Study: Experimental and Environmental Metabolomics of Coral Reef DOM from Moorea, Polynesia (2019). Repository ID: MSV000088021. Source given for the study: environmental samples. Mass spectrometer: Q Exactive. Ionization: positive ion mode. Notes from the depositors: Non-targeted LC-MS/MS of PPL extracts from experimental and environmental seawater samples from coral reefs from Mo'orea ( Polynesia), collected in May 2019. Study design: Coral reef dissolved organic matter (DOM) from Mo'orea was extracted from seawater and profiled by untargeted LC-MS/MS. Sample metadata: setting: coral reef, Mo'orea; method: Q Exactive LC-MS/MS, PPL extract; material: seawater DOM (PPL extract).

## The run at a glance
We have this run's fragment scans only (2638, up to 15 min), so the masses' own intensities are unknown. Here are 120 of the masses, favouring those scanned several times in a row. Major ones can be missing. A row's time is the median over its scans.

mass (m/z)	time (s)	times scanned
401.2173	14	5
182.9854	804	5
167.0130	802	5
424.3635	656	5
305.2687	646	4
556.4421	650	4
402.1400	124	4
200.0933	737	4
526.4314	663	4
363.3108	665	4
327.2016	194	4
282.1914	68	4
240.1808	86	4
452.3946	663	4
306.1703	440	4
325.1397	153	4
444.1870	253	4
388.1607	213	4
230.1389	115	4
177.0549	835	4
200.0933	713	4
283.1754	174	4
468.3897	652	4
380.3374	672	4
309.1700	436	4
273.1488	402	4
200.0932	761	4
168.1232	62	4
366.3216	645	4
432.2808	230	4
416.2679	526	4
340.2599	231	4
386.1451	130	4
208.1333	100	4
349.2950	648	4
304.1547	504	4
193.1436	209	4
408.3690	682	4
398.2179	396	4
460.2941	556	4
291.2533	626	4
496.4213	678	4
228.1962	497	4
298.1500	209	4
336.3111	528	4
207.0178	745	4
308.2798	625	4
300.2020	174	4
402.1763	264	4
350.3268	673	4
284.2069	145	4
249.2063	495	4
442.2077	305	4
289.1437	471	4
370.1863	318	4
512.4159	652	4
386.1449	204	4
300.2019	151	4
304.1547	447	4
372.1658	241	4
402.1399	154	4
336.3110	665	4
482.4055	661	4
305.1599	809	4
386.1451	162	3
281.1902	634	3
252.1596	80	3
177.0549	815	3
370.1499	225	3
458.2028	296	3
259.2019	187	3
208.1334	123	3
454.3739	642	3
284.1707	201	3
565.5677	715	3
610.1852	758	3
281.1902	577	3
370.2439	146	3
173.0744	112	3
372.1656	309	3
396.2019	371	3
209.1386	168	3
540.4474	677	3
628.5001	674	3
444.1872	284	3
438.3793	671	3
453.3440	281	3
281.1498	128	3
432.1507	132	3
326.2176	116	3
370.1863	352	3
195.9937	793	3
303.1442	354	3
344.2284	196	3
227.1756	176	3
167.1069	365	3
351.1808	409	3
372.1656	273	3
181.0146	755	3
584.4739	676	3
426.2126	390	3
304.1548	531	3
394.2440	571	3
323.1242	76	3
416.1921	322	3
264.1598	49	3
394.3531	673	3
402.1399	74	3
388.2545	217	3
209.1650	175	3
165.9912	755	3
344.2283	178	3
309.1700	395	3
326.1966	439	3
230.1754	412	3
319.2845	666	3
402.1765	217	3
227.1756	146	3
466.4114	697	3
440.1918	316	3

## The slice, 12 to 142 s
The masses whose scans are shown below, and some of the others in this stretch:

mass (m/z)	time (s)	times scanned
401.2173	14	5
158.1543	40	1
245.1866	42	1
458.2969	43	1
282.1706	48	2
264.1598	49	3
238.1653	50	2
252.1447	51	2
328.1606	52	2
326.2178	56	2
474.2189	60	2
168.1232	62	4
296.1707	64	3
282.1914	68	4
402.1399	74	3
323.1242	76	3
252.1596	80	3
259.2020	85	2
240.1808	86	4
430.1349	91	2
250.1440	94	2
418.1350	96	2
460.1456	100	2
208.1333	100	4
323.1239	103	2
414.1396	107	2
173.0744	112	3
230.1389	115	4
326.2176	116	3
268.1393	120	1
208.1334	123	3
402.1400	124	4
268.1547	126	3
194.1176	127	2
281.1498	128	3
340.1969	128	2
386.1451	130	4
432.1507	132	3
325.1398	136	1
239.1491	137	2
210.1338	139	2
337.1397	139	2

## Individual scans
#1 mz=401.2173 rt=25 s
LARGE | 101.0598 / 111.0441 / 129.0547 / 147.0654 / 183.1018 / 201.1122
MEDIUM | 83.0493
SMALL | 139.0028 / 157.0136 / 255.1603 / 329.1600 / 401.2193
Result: Composition C20H33O8+; not identified further. Likely class: Carboxylic acids and derivatives.
Peaks: m/z 401.2193 C20H33O8+ (precursor); m/z 255.1603 C14H23O4+; m/z 201.1122 C10H17O4+; m/z 183.1018 C10H15O3+; m/z 147.0654 C6H11O4+; m/z 129.0547 C6H9O3+; m/z 111.0441 C6H7O2+; m/z 101.0598 C5H9O2+; m/z 83.0493 C5H7O+

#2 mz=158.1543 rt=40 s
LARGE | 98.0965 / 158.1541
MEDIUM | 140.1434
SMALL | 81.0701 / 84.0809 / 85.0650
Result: Likely formula C9H19NO ([M+H]+, ion C9H20NO+).
Peaks: m/z 158.1541 C9H20NO+ (precursor); m/z 140.1434 C9H18N+ (loss of H2O); m/z 98.0965 C6H12N+ (loss of C3H8O); m/z 81.0701 C6H9+

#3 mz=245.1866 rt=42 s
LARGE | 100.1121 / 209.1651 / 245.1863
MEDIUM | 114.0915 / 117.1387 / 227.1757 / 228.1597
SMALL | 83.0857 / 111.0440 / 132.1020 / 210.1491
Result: Composition C12H25N2O3+; not identified further.
Peaks: m/z 245.1863 C12H25N2O3+ (precursor); m/z 228.1597 C12H22NO3+ (loss of NH3); m/z 227.1757 C12H23N2O2+ (loss of H2O); m/z 210.1491 C12H20NO2+ (loss of H2O + NH3); m/z 209.1651 C12H21N2O+ (loss of 2 H2O); m/z 117.1387 C6H17N2+; m/z 114.0915 C6H12NO+; m/z 100.1121 C6H14N+; m/z 83.0857 C6H11+

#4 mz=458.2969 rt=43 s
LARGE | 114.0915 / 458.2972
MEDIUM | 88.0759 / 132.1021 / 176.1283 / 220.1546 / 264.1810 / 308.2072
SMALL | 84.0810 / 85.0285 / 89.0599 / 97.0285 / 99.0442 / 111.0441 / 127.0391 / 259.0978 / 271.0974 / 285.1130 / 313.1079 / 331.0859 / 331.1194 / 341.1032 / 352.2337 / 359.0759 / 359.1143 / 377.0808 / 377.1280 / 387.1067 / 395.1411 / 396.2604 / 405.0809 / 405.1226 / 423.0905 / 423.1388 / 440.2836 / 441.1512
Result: Best ion formula, uncertain: C20H44NO10+.
Peaks: m/z 458.2972 C20H44NO10+ (precursor); m/z 396.2604 C18H38NO8+ (loss of C2H6O2); m/z 352.2337 C16H34NO7+; m/z 308.2072 C14H30NO6+; m/z 264.1810 C12H26NO5+; m/z 220.1546 C10H22NO4+; m/z 176.1283 C8H18NO3+; m/z 132.1021 C6H14NO2+; m/z 127.0391 C6H7O3+; m/z 114.0915 C6H12NO+; m/z 111.0441 C6H7O2+; m/z 99.0442 C5H7O2+; m/z 97.0285 C5H5O2+; m/z 89.0599 C4H9O2+; m/z 88.0759 C4H10NO+; m/z 85.0285 C4H5O2+; m/z 84.0810 C5H10N+

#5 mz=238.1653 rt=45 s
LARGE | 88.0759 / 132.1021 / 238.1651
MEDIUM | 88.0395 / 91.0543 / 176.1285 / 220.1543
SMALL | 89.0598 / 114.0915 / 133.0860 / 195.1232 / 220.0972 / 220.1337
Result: Composition C10H24NO5+; not identified further.
Peaks: m/z 238.1651 C10H24NO5+ (precursor); m/z 220.1543 C10H22NO4+ (loss of H2O); m/z 176.1285 C8H18NO3+ (loss of C2H6O2); m/z 132.1021 C6H14NO2+; m/z 114.0915 C6H12NO+; m/z 91.0543 C7H7+; m/z 89.0598 C4H9O2+; m/z 88.0759 C4H10NO+; m/z 88.0395 C3H6NO2+

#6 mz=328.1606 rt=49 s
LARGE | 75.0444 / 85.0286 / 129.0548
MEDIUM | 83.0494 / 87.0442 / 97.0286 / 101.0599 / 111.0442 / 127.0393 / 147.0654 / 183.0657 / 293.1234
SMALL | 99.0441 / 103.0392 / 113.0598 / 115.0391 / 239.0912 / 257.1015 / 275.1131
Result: Likely formula C12H22O9 ([M+NH4]+, ion C12H26NO9+).
Peaks: m/z 293.1234 C12H21O8+ (loss of H2O + NH3); m/z 239.0912 C12H15O5+; m/z 183.0657 C9H11O4+; m/z 147.0654 C6H11O4+; m/z 129.0548 C6H9O3+; m/z 127.0393 C6H7O3+; m/z 111.0442 C6H7O2+; m/z 103.0392 C4H7O3+; m/z 101.0599 C5H9O2+; m/z 97.0286 C5H5O2+; m/z 87.0442 C4H7O2+; m/z 85.0286 C4H5O2+; m/z 83.0494 C5H7O+; m/z 75.0444 C3H7O2+

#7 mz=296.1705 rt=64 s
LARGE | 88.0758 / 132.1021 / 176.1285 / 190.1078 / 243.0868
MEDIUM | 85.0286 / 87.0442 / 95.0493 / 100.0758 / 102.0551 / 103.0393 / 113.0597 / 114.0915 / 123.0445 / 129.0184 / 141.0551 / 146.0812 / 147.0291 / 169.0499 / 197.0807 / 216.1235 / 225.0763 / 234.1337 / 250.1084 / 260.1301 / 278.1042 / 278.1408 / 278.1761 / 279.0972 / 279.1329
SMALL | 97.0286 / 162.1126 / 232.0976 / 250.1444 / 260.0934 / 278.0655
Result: Likely formula C12H25NO7 ([M+H]+, ion C12H26NO7+). Likely class: Carboxylic acids and derivatives.
Peaks: m/z 234.1337 C10H20NO5+ (loss of C2H6O2); m/z 216.1235 C10H18NO4+; m/z 197.0807 C10H13O4+; m/z 190.1078 C8H16NO4+; m/z 176.1285 C8H18NO3+; m/z 162.1126 C7H16NO3+; m/z 147.0291 C5H7O5+; m/z 146.0812 C6H12NO3+; m/z 141.0551 C7H9O3+; m/z 132.1021 C6H14NO2+; m/z 129.0184 C5H5O4+; m/z 123.0445 C7H7O2+; m/z 114.0915 C6H12NO+; m/z 113.0597 C6H9O2+; m/z 103.0393 C4H7O3+; m/z 102.0551 C4H8NO2+; m/z 100.0758 C5H10NO+; m/z 97.0286 C5H5O2+; m/z 95.0493 C6H7O+; m/z 88.0758 C4H10NO+; m/z 87.0442 C4H7O2+; m/z 85.0286 C4H5O2+

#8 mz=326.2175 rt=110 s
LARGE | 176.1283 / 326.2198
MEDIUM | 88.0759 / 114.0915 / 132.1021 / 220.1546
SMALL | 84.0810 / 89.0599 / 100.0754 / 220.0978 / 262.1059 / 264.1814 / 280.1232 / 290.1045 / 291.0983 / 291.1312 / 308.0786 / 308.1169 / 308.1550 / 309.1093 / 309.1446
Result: Tentative formulas, best first: C14H32NO7+, score 0.66. If C14H32NO7+: assigned product ions: 264.1814 C12H26NO5+, 220.1546 C10H22NO4+, 176.1283 C8H18NO3+, 89.0599 C4H9O2+. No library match.

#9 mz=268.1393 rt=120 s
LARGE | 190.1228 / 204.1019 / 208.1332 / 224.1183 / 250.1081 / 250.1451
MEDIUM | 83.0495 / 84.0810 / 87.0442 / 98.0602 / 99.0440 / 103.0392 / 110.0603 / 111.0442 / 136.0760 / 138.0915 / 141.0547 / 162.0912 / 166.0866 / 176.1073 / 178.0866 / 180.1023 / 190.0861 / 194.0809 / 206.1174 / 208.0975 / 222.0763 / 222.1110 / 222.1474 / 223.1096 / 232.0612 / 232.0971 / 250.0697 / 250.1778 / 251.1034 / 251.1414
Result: Best ion formula, uncertain: C10H22NO7+. The call may need more than this one scan.

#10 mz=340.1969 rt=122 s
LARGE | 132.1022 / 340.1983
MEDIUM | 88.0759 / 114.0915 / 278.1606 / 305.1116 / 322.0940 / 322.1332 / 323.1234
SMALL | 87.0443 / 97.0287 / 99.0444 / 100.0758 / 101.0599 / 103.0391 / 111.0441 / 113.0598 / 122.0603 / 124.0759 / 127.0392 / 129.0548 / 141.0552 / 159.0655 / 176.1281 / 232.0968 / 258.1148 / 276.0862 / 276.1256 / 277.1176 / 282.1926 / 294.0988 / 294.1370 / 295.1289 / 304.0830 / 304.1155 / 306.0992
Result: Likely formula C14H29NO8 ([M+H]+, ion C14H30NO8+).
Peaks: m/z 340.1983 C14H30NO8+ (precursor); m/z 278.1606 C12H24NO6+ (loss of C2H6O2); m/z 132.1022 C6H14NO2+; m/z 122.0603 C7H8NO+; m/z 114.0915 C6H12NO+; m/z 103.0391 C4H7O3+; m/z 99.0444 C5H7O2+; m/z 88.0759 C4H10NO+; m/z 87.0443 C4H7O2+

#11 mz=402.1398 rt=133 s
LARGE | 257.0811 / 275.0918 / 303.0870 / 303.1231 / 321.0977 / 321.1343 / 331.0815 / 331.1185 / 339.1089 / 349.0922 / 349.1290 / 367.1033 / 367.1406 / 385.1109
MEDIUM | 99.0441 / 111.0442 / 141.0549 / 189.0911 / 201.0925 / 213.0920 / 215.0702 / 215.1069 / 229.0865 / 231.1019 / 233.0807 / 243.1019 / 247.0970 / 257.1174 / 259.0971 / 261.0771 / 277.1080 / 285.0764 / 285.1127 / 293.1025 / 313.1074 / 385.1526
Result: Likely formula C17H20O10 ([M+NH4]+, ion C17H24NO10+).
Peaks: m/z 367.1033 C17H19O9+ (loss of H2O + NH3); m/z 349.0922 C17H17O8+ (loss of 2 H2O + NH3); m/z 339.1089 C16H19O8+ (loss of CH5NO2); m/z 331.0815 C17H15O7+; m/z 321.0977 C16H17O7+; m/z 303.0870 C16H15O6+; m/z 293.1025 C15H17O6+; m/z 285.0764 C16H13O5+; m/z 277.1080 C15H17O5+; m/z 275.0918 C15H15O5+; m/z 259.0971 C15H15O4+; m/z 257.1174 C16H17O3+; m/z 257.0811 C15H13O4+; m/z 247.0970 C14H15O4+; m/z 243.1019 C15H15O3+; m/z 233.0807 C13H13O4+; m/z 231.1019 C14H15O3+; m/z 229.0865 C14H13O3+; m/z 215.1069 C14H15O2+; m/z 215.0702 C13H11O3+; m/z 213.0920 C14H13O2+; m/z 189.0911 C12H13O2+; m/z 141.0549 C7H9O3+; m/z 111.0442 C6H7O2+; m/z 99.0441 C5H7O2+

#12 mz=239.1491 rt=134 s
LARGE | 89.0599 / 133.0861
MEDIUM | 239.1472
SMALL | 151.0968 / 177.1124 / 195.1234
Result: Composition C10H23O6+; not identified further. Likely class: Organooxygen compounds.
Peaks: m/z 239.1472 C10H23O6+ (precursor); m/z 177.1124 C8H17O4+ (loss of C2H6O2); m/z 133.0861 C6H13O3+; m/z 89.0599 C4H9O2+

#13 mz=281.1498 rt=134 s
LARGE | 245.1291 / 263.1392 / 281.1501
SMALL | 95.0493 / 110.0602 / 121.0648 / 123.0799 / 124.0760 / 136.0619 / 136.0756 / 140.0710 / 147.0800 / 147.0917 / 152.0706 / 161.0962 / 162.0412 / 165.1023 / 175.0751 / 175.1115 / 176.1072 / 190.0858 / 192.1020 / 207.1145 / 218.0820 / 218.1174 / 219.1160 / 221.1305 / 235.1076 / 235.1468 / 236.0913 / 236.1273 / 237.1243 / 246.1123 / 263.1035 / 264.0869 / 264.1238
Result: Composition C14H21N2O4+; not identified further.
Peaks: m/z 281.1501 C14H21N2O4+ (precursor); m/z 264.1238 C14H18NO4+ (loss of NH3); m/z 263.1392 C14H19N2O3+ (loss of H2O); m/z 246.1123 C14H16NO3+ (loss of H2O + NH3); m/z 245.1291 C14H17N2O2+ (loss of 2 H2O); m/z 236.0913 C12H14NO4+ (loss of C2H7N); m/z 235.1076 C12H15N2O3+ (loss of C2H6O); m/z 218.1174 C13H16NO2+ (loss of CH5NO2); m/z 218.0820 C12H12NO3+; m/z 192.1020 C11H14NO2+ (loss of C3H7NO2); m/z 190.0858 C11H12NO2+ (loss of C3H9NO2); m/z 176.1072 C11H14NO+; m/z 147.0917 C9H11N2+; m/z 140.0710 C7H10NO2+; m/z 136.0756 C8H10NO+; m/z 124.0760 C7H10NO+; m/z 123.0799 C8H11O+; m/z 95.0493 C6H7O+
Structure candidates for C14H20N2O4 [M+H]+, most likely first: 0.15 NCCCC(NC(Cc1ccccc1)C(=O)O)C(=O)O; 0.09 2,5-bis(propylamino)terephthalic acid, CCCNc1cc(C(=O)O)c(NCCC)cc1C(=O)O; 0.76 something else

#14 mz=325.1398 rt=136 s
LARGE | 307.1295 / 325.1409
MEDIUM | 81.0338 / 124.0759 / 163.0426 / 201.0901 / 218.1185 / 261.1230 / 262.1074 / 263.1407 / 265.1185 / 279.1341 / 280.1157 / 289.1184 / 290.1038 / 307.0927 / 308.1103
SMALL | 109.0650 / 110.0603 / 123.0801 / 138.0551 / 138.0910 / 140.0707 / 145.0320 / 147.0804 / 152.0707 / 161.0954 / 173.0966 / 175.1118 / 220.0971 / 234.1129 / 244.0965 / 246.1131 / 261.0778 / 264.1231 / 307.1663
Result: Composition C15H21N2O6+; not identified further.
Peaks: m/z 325.1409 C15H21N2O6+ (precursor); m/z 307.1295 C15H19N2O5+ (loss of H2O); m/z 289.1184 C15H17N2O4+ (loss of 2 H2O); m/z 279.1341 C14H19N2O4+ (loss of CH2O2); m/z 265.1185 C13H17N2O4+ (loss of C2H4O2); m/z 264.1231 C14H18NO4+ (loss of CH3NO2); m/z 262.1074 C14H16NO4+ (loss of CH5NO2); m/z 261.1230 C14H17N2O3+ (loss of CH2O2 + H2O); m/z 246.1131 C14H16NO3+ (loss of CH5NO3); m/z 244.0965 C14H14NO3+; m/z 234.1129 C13H16NO3+ (loss of C2H5NO3); m/z 220.0971 C12H14NO3+; m/z 218.1185 C13H16NO2+; m/z 175.1118 C12H15O+; m/z 173.0966 C12H13O+; m/z 161.0954 C11H13O+; m/z 152.0707 C8H10NO2+; m/z 147.0804 C10H11O+; m/z 140.0707 C7H10NO2+; m/z 138.0910 C8H12NO+; m/z 138.0551 C7H8NO2+; m/z 124.0759 C7H10NO+; m/z 123.0801 C8H11O+; m/z 110.0603 C6H8NO+; m/z 109.0650 C7H9O+; m/z 81.0338 C5H5O+

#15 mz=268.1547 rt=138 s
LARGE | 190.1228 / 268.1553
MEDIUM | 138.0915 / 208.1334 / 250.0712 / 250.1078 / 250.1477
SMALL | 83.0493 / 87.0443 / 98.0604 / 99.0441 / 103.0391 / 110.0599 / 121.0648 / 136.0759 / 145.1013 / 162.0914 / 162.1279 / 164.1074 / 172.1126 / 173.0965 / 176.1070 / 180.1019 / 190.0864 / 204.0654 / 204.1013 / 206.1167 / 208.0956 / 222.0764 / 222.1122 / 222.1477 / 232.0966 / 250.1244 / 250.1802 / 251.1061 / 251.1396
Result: Composition C14H22NO4+; not identified further.
Peaks: m/z 268.1553 C14H22NO4+ (precursor); m/z 222.1122 C12H16NO3+ (loss of C2H6O); m/z 208.1334 C12H18NO2+ (loss of C2H4O2); m/z 204.1013 C12H14NO2+; m/z 190.1228 C12H16NO+ (loss of C2H6O3); m/z 190.0864 C11H12NO2+; m/z 180.1019 C10H14NO2+ (loss of C4H8O2); m/z 176.1070 C11H14NO+ (loss of C3H8O3); m/z 173.0965 C12H13O+; m/z 172.1126 C12H14N+; m/z 164.1074 C10H14NO+; m/z 162.1279 C11H16N+; m/z 162.0914 C10H12NO+; m/z 145.1013 C11H13+; m/z 138.0915 C8H12NO+; m/z 136.0759 C8H10NO+; m/z 121.0648 C8H9O+; m/z 110.0599 C6H8NO+; m/z 103.0391 C4H7O3+; m/z 99.0441 C5H7O2+; m/z 98.0604 C5H8NO+; m/z 87.0443 C4H7O2+; m/z 83.0493 C5H7O+

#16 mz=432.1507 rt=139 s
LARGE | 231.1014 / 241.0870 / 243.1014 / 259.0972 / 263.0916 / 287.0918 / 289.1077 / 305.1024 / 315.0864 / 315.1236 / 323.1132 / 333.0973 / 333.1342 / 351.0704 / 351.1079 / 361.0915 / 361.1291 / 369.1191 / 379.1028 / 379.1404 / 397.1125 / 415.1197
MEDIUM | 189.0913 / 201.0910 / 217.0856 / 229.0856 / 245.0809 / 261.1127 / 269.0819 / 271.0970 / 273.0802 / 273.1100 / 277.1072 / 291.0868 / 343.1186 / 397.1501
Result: Likely formula C18H22O11 ([M+NH4]+, ion C18H26NO11+).
Peaks: m/z 397.1125 C18H21O10+ (loss of H2O + NH3); m/z 379.1028 C18H19O9+ (loss of 2 H2O + NH3); m/z 369.1191 C17H21O9+ (loss of CH5NO2); m/z 361.0915 C18H17O8+; m/z 351.1079 C17H19O8+; m/z 333.0973 C17H17O7+; m/z 323.1132 C16H19O7+; m/z 315.0864 C17H15O6+; m/z 305.1024 C16H17O6+; m/z 291.0868 C15H15O6+; m/z 289.1077 C16H17O5+; m/z 287.0918 C16H15O5+; m/z 277.1072 C15H17O5+; m/z 271.0970 C16H15O4+; m/z 269.0819 C16H13O4+; m/z 263.0916 C14H15O5+; m/z 261.1127 C15H17O4+; m/z 259.0972 C15H15O4+; m/z 243.1014 C15H15O3+; m/z 241.0870 C15H13O3+; m/z 231.1014 C14H15O3+; m/z 229.0856 C14H13O3+; m/z 217.0856 C13H13O3+; m/z 201.0910 C13H13O2+; m/z 189.0913 C12H13O2+

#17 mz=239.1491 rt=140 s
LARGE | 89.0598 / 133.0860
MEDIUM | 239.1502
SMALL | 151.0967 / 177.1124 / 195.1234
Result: Composition C10H23O6+; not identified further. Likely class: Organooxygen compounds.
Peaks: m/z 239.1502 C10H23O6+ (precursor); m/z 177.1124 C8H17O4+ (loss of C2H6O2); m/z 133.0860 C6H13O3+; m/z 89.0598 C4H9O2+

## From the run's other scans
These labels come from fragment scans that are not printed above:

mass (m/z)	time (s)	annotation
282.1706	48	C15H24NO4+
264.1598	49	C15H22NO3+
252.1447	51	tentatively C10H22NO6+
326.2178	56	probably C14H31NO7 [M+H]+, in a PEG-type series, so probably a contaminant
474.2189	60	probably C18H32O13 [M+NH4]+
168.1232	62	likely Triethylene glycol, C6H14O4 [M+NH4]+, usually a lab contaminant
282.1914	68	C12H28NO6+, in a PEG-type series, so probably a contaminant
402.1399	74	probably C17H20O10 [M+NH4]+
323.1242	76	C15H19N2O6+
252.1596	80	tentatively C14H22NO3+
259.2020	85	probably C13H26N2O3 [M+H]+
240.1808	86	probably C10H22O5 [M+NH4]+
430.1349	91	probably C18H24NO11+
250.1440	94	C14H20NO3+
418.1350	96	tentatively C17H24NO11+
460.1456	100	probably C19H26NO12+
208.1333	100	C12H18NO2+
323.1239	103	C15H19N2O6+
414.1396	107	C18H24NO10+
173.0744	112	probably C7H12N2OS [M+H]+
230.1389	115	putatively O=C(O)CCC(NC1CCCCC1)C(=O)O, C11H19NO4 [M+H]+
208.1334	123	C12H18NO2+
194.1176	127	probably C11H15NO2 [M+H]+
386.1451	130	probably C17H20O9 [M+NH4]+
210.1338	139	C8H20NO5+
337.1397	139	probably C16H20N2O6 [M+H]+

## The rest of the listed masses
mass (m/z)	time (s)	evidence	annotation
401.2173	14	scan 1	C20H33O8+
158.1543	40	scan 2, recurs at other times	probably C9H19NO [M+H]+ (perhaps background, or a peak's tail)
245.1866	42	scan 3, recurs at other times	C12H25N2O3+ (perhaps background, or a peak's tail)
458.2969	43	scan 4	tentatively C20H44NO10+, in a PEG-type series, so probably a contaminant
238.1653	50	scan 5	C10H24NO5+, in a PEG-type series, so probably a contaminant
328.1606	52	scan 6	probably C12H22O9 [M+NH4]+
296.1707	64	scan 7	probably C12H25NO7 [M+H]+
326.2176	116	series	likely an ethoxylated polymer, one of a series 44.026 Da apart in neutral mass
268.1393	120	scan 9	tentatively C10H22NO7+
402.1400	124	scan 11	probably C17H20O10 [M+NH4]+
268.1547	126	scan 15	C14H22NO4+
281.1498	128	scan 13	C14H21N2O4+
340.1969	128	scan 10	probably C14H29NO8 [M+H]+
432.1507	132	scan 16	probably C18H22O11 [M+NH4]+
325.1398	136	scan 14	C15H21N2O6+
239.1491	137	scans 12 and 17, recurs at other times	C10H23O6+ (perhaps background, or a peak's tail)